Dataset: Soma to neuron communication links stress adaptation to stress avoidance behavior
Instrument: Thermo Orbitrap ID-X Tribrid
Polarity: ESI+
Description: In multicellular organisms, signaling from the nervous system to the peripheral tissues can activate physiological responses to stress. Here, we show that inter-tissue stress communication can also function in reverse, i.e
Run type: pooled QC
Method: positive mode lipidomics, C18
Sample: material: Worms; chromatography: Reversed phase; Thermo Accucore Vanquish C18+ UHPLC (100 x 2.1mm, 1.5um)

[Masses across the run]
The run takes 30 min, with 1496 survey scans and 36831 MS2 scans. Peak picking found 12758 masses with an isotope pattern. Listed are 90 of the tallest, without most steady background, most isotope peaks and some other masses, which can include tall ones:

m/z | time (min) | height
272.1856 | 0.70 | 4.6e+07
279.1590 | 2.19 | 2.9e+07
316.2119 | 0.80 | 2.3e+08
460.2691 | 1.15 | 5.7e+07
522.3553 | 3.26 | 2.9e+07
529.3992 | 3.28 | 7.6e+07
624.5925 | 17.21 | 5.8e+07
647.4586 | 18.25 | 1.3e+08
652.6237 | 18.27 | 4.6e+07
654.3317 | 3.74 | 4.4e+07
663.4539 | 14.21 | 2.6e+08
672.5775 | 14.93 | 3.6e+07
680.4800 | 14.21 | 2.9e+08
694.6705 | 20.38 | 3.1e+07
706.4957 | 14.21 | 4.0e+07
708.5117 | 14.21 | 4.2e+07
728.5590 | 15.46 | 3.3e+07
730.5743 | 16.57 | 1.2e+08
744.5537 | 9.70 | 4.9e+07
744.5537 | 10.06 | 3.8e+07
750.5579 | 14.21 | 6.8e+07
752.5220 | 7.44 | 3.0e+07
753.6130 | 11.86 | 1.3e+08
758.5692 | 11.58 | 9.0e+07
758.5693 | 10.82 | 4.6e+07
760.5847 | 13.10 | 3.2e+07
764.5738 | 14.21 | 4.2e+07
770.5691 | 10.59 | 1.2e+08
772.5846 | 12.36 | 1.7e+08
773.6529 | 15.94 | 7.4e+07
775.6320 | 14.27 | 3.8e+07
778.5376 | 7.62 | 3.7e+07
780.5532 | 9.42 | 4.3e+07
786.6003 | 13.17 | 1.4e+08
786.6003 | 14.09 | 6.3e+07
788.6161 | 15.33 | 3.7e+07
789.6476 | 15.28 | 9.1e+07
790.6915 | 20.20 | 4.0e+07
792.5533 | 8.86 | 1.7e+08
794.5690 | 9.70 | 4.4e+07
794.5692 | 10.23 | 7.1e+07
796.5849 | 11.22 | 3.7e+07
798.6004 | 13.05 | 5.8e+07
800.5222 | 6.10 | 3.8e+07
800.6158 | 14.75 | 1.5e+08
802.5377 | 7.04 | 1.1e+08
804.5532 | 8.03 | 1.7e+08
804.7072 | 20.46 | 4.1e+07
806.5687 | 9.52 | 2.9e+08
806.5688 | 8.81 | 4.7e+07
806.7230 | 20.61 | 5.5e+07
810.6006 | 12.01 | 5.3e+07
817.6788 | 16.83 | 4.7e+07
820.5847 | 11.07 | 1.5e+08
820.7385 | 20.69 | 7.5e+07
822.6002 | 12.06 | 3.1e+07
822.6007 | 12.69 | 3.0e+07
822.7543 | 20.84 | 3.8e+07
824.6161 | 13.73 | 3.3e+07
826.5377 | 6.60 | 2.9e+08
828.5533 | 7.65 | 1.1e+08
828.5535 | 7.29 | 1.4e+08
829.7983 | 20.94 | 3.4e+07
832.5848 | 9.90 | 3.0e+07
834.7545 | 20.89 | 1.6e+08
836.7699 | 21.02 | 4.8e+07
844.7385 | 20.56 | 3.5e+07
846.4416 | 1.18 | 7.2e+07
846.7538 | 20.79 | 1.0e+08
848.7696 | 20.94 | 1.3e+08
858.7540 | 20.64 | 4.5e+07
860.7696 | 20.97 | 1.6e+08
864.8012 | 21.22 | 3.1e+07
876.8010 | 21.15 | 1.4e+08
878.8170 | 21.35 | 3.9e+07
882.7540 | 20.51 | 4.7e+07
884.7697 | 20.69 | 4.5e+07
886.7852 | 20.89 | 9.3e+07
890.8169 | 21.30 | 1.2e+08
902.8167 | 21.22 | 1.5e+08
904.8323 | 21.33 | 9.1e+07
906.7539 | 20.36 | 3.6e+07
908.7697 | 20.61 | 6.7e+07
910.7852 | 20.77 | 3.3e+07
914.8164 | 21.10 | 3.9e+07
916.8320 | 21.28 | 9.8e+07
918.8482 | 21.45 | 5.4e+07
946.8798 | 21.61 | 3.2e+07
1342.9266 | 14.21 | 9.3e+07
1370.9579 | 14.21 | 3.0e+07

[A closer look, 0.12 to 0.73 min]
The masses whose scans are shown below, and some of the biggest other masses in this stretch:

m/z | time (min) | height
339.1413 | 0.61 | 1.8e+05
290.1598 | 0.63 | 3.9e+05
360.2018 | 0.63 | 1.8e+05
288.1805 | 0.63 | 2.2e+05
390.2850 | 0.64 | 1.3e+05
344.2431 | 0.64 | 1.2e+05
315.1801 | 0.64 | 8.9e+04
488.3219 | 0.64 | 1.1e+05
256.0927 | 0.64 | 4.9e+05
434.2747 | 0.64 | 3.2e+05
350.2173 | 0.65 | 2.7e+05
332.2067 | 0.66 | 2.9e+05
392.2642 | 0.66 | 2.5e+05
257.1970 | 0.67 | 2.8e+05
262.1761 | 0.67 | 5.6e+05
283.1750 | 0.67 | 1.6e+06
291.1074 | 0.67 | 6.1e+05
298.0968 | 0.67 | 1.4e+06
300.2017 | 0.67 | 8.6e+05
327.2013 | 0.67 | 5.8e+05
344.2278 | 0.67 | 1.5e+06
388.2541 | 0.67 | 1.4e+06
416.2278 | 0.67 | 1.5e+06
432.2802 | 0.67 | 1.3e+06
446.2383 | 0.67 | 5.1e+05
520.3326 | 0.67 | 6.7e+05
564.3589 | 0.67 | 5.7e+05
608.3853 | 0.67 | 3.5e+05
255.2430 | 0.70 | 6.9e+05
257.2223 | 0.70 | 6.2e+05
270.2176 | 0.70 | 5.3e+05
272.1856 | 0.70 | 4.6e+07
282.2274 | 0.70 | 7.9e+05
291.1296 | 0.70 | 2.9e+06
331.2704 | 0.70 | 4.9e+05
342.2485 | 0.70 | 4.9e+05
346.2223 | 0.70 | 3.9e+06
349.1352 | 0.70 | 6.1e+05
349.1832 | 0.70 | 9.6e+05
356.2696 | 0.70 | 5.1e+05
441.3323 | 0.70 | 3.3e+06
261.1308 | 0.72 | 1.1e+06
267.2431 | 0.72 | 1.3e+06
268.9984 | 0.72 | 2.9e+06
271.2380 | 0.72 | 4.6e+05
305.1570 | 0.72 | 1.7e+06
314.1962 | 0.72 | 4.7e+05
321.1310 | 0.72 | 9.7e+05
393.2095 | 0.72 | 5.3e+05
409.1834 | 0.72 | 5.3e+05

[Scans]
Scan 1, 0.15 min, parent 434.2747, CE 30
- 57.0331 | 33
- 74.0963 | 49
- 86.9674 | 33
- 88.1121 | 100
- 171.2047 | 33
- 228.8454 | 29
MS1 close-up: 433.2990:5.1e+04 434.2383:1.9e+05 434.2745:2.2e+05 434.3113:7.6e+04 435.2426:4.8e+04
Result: Best ion formula, uncertain: C21H40NO8+. A better scan would help confirm this. (p = 0.80) The spectrum may be mixed.
Assigned peaks: 88.1121 C5H14N+; 74.0963 C4H12N+; 57.0331 C3H5O+

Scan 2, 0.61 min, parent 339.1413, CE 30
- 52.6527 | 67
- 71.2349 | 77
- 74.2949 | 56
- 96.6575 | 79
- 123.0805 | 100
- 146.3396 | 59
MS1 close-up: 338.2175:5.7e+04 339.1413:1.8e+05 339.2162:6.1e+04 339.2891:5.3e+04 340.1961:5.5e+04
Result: The ion is C15H24NaO7+. Another ion of the same compound would help confirm this. Much of the strong signal is not assigned to this ion. The spectrum may be mixed.

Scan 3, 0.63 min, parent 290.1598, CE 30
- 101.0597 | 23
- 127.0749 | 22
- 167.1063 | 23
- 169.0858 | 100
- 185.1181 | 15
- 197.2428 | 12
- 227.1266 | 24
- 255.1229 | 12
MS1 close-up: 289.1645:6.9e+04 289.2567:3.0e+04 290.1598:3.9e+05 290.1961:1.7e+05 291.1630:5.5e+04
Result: The ion is C13H24NO6+. (p = 0.97).
Assigned peaks: 255.1229 C13H19O5+; 227.1266 C12H19O4+; 169.0858 C9H13O3+; 167.1063 C10H15O2+; 127.0749 C7H11O2+; 101.0597 C5H9O2+

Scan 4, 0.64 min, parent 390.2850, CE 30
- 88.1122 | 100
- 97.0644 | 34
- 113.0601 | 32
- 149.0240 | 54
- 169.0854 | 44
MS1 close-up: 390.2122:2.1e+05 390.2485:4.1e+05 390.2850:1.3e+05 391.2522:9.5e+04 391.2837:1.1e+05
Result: Best ion formula, uncertain: C20H40NO6+. A better scan would help confirm this. (p = 0.86) The spectrum may be mixed.
Assigned peaks: 169.0854 C9H13O3+; 149.0240 C8H5O3+; 113.0601 C6H9O2+; 97.0644 C6H9O+; 88.1122 C5H14N+

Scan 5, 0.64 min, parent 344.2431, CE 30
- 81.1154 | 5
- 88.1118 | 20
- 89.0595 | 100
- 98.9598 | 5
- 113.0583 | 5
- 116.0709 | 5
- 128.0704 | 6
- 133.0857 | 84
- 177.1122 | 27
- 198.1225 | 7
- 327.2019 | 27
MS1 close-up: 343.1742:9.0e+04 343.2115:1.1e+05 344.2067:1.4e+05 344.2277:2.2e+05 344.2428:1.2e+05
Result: Best ion formula, uncertain: C18H34NO5+. A better scan would help confirm this. (p = 0.89) The spectrum may be mixed.
Assigned peaks: 128.0704 C6H10NO2+; 116.0709 C5H10NO2+; 88.1118 C5H14N+

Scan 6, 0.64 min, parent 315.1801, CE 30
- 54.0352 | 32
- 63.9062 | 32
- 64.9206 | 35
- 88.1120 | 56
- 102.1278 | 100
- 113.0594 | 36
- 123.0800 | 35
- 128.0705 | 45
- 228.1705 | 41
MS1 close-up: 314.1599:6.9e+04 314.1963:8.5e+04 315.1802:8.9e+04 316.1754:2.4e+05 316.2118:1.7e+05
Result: Best ion formula, uncertain: C16H27O6+. Another ion of the same compound would help confirm this. Much of the strong signal is not assigned to this ion. The spectrum may be mixed.

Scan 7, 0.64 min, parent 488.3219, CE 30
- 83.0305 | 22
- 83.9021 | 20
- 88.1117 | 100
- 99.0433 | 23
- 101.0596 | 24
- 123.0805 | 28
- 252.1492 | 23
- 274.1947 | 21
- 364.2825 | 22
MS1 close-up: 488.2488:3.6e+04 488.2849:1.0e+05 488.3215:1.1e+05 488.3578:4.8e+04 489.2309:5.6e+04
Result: By mass alone: 123.0805 C8H11O+, 101.0596 C5H9O2+, 88.1117 C5H14N+. The spectrum may be mixed.

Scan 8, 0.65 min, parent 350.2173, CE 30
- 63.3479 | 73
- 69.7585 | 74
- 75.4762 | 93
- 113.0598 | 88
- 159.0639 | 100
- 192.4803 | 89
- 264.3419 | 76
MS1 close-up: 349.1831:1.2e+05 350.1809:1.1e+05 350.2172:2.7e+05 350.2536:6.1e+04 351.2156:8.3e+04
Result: Best ion formula, uncertain: C16H32NO7+. A better scan would help confirm this. Much of the strong signal is not assigned to this ion.

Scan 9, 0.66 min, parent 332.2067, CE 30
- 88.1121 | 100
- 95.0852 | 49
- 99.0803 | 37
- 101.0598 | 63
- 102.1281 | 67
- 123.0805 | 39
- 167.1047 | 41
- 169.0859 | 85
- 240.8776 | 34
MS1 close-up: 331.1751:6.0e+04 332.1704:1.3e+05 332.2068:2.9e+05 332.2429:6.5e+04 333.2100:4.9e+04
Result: Best ion formula, uncertain: C16H30NO6+. A better scan would help confirm this. (p = 0.88).
Assigned peaks: 169.0859 C9H13O3+; 123.0805 C8H11O+; 102.1281 C6H16N+; 101.0598 C5H9O2+; 99.0803 C6H11O+; 95.0852 C7H11+; 88.1121 C5H14N+

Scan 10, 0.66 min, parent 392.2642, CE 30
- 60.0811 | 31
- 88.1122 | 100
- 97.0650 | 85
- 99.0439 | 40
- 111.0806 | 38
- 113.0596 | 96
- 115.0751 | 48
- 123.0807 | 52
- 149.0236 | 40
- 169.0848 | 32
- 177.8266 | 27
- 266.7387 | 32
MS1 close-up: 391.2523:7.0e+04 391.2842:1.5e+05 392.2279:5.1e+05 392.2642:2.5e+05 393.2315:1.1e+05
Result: Best ion formula, uncertain: C19H38NO7+. (p = 0.61) The spectrum may be mixed.
Assigned peaks: 169.0848 C9H13O3+; 149.0236 C8H5O3+; 123.0807 C8H11O+; 115.0751 C6H11O2+; 113.0596 C6H9O2+; 111.0806 C7H11O+; 99.0439 C5H7O2+; 97.0650 C6H9O+; 88.1122 C5H14N+; 60.0811 C3H10N+

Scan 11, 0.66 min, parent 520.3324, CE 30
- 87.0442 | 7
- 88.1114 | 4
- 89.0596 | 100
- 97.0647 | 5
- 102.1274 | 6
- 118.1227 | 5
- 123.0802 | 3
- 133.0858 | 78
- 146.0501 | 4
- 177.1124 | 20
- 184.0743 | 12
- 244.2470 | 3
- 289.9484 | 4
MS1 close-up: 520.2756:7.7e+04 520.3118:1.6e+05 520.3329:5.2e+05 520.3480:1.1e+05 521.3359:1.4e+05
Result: C22H46O12, seen as [M+NH4]+; assigned to undecaethylene glycol, OCCOCCOCCOCCOCCOCCOCCOCCOCCOCCOCCO. (p = 0.94). Likely class: Organooxygen compounds.
Assigned peaks: 177.1124 C8H17O4+; 133.0858 C6H13O3+; 97.0647 C6H9O+; 89.0596 C4H9O2+; 87.0442 C4H7O2+
Ranked candidates for C22H46O12 [M+NH4]+: 94% undecaethylene glycol, OCCOCCOCCOCCOCCOCCOCCOCCOCCOCCOCCO; 6% not listed

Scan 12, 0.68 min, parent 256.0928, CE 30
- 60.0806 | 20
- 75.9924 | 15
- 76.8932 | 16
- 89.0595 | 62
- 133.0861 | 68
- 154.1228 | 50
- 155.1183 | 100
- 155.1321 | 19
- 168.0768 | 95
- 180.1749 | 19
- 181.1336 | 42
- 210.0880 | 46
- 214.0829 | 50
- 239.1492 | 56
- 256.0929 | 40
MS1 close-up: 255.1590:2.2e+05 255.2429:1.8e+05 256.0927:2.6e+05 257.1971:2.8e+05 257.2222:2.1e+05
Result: The ion is C10H14N3O5+. A better scan would help confirm this. The spectrum may be mixed.

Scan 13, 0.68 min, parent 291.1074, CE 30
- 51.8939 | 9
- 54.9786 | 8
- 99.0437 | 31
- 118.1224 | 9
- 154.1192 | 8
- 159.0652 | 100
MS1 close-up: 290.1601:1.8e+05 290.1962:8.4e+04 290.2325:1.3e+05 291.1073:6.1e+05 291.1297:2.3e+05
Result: Best ion formula, uncertain: C12H19O8+. (p = 0.65).
Assigned peaks: 159.0652 C7H11O4+; 99.0437 C5H7O2+

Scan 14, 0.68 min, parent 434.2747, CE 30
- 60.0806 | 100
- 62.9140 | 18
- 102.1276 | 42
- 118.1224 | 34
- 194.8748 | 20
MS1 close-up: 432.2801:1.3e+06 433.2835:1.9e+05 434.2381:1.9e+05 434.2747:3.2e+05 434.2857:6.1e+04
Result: Ranked ion formulas (unconfirmed): C21H40NO8+, score 0.76. By mass alone: 118.1224 C6H16NO+, 102.1276 C6H16N+, 60.0806 C3H10N+.

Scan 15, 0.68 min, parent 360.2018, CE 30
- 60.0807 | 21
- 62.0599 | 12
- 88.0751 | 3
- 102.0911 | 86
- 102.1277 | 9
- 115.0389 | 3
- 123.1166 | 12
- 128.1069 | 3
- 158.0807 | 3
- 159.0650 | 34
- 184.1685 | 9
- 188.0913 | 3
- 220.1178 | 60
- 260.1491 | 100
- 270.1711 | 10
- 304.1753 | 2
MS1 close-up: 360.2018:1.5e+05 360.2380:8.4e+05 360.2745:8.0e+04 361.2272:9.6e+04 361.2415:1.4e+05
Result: Best ion formula, uncertain: C17H30NO7+. Another ion of the same compound would help confirm this. (p = 0.87) The spectrum may be mixed.
Assigned peaks: 260.1491 C12H22NO5+; 220.1178 C9H18NO5+; 184.1685 C11H22NO+; 159.0650 C7H11O4+; 123.1166 C9H15+; 102.1277 C6H16N+; 102.0911 C5H12NO+; 62.0599 C2H8NO+; 60.0807 C3H10N+

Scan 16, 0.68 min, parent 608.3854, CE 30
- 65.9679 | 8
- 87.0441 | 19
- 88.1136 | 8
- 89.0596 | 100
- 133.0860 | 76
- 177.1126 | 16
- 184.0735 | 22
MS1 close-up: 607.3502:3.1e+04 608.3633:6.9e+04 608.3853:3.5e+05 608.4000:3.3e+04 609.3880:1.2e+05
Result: C26H54O14, seen as [M+NH4]+; assigned to HO-PEG13-OH, OCCOCCOCCOCCOCCOCCOCCOCCOCCOCCOCCOCCOCCO. (p = 0.95).
Assigned peaks: 177.1126 C8H17O4+; 133.0860 C6H13O3+; 89.0596 C4H9O2+; 87.0441 C4H7O2+
Ranked candidates for C26H54O14 [M+NH4]+: 95% HO-PEG13-OH, OCCOCCOCCOCCOCCOCCOCCOCCOCCOCCOCCOCCOCCO; 5% not listed

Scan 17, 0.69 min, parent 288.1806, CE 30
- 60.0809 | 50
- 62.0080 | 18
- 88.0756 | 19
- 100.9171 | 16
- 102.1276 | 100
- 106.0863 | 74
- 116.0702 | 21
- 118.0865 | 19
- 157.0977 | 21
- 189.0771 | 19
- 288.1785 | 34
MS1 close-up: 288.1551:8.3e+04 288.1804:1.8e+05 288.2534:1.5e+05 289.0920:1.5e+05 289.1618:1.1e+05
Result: By mass alone: 118.0865 C5H12NO2+, 116.0702 C5H10NO2+, 106.0863 C4H12NO2+, 102.1276 C6H16N+, 88.0756 C4H10NO+, 60.0809 C3H10N+. The spectrum may be mixed.

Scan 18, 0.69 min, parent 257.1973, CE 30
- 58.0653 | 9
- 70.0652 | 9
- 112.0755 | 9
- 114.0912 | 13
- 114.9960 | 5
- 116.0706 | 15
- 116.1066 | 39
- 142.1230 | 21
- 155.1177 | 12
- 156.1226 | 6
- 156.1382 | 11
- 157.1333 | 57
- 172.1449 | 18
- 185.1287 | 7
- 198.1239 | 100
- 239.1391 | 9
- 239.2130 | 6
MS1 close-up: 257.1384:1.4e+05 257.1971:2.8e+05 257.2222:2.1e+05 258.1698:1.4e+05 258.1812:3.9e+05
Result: C12H25N4O2+; most likely C12H24N4O2 as [M+H]+. No structure assigned. (p = 0.73) The spectrum may be mixed.
Assigned peaks: 198.1239 C9H16N3O2+; 185.1287 C9H17N2O2+; 172.1449 C8H18N3O+; 157.1333 C8H17N2O+; 156.1382 C9H18NO+; 155.1177 C8H15N2O+; 142.1230 C8H16NO+; 116.1066 C6H14NO+; 116.0706 C5H10NO2+; 114.0912 C6H12NO+; 112.0755 C6H10NO+; 70.0652 C4H8N+; 58.0653 C3H8N+

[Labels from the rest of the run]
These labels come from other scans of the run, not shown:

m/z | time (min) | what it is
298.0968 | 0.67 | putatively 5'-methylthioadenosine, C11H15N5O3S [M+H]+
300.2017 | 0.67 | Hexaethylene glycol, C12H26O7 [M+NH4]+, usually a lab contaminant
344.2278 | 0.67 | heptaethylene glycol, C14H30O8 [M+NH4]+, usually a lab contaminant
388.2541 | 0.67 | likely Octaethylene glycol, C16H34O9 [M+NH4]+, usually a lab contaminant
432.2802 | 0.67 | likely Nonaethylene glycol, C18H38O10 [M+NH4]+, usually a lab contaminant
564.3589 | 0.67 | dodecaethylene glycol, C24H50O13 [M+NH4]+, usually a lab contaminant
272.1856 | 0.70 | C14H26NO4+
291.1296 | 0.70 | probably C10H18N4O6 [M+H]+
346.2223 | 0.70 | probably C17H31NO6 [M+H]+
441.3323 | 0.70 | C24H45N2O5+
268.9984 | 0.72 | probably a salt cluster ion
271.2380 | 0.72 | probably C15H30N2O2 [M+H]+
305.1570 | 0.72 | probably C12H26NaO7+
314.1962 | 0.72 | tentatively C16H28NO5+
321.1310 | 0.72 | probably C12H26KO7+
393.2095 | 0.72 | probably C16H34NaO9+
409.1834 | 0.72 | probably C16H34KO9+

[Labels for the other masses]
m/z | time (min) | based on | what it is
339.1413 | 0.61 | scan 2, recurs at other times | probably C15H24NaO7+ (the spectrum may be mixed) (perhaps background, or a peak's tail)
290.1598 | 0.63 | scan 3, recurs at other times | C13H24NO6+ (perhaps background, or a peak's tail)
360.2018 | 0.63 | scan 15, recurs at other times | tentatively C17H30NO7+ (the spectrum may be mixed) (perhaps background, or a peak's tail)
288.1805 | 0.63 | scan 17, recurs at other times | not assigned (perhaps background, or a peak's tail)
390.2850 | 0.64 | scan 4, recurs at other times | tentatively C20H40NO6+ (the spectrum may be mixed) (perhaps background, or a peak's tail)
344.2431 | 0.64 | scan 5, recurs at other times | tentatively C18H34NO5+ (the spectrum may be mixed) (perhaps background, or a peak's tail)
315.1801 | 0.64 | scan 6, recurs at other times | tentatively C16H27O6+ (the spectrum may be mixed) (perhaps background, or a peak's tail)
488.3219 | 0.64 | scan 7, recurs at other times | not assigned (perhaps background, or a peak's tail)
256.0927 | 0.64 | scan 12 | probably C10H14N3O5+ (the spectrum may be mixed)
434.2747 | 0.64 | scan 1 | tentatively C21H40NO8+ (the spectrum may be mixed)
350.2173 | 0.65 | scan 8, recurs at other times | tentatively C16H32NO7+ (the spectrum may be mixed) (perhaps background, or a peak's tail)
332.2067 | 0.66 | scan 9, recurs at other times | tentatively C16H30NO6+ (perhaps background, or a peak's tail)
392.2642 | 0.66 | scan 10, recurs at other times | tentatively C19H38NO7+ (the spectrum may be mixed) (perhaps background, or a peak's tail)
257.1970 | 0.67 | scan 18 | probably C12H24N4O2 [M+H]+ (the spectrum may be mixed)
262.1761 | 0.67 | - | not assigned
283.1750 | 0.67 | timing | probably [M+H]+ of the molecule that gives 300.2017 (Hexaethylene glycol), usually a lab contaminant
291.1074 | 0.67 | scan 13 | tentatively C12H19O8+
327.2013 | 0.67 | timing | probably [M+H]+ of the molecule that gives 344.2278 (heptaethylene glycol), usually a lab contaminant
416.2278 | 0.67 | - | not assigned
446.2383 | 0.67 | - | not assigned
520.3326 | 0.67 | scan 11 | undecaethylene glycol, C22H46O12 [M+NH4]+, usually a lab contaminant
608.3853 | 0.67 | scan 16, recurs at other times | HO-PEG13-OH, C26H54O14 [M+NH4]+, usually a lab contaminant (perhaps background, or a peak's tail)
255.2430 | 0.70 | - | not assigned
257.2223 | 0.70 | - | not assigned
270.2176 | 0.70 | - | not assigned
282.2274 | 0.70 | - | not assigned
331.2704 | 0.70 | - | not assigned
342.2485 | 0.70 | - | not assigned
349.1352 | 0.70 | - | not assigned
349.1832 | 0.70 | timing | probably [M+Na]+ of the molecule that gives 344.2278 (heptaethylene glycol), usually a lab contaminant
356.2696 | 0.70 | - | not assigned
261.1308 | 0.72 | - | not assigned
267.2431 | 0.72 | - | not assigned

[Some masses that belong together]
- At 0.67 min, 3 masses probably come from one molecule, heptaethylene glycol (C14H30O8), usually a lab contaminant: 344.2278 [M+NH4]+, 327.2013 [M+H]+ and 349.1832 [M+Na]+.
- At 0.67 min, 2 masses probably come from one molecule, Hexaethylene glycol (C12H26O7), usually a lab contaminant: 300.2017 [M+NH4]+ and 283.1750 [M+H]+.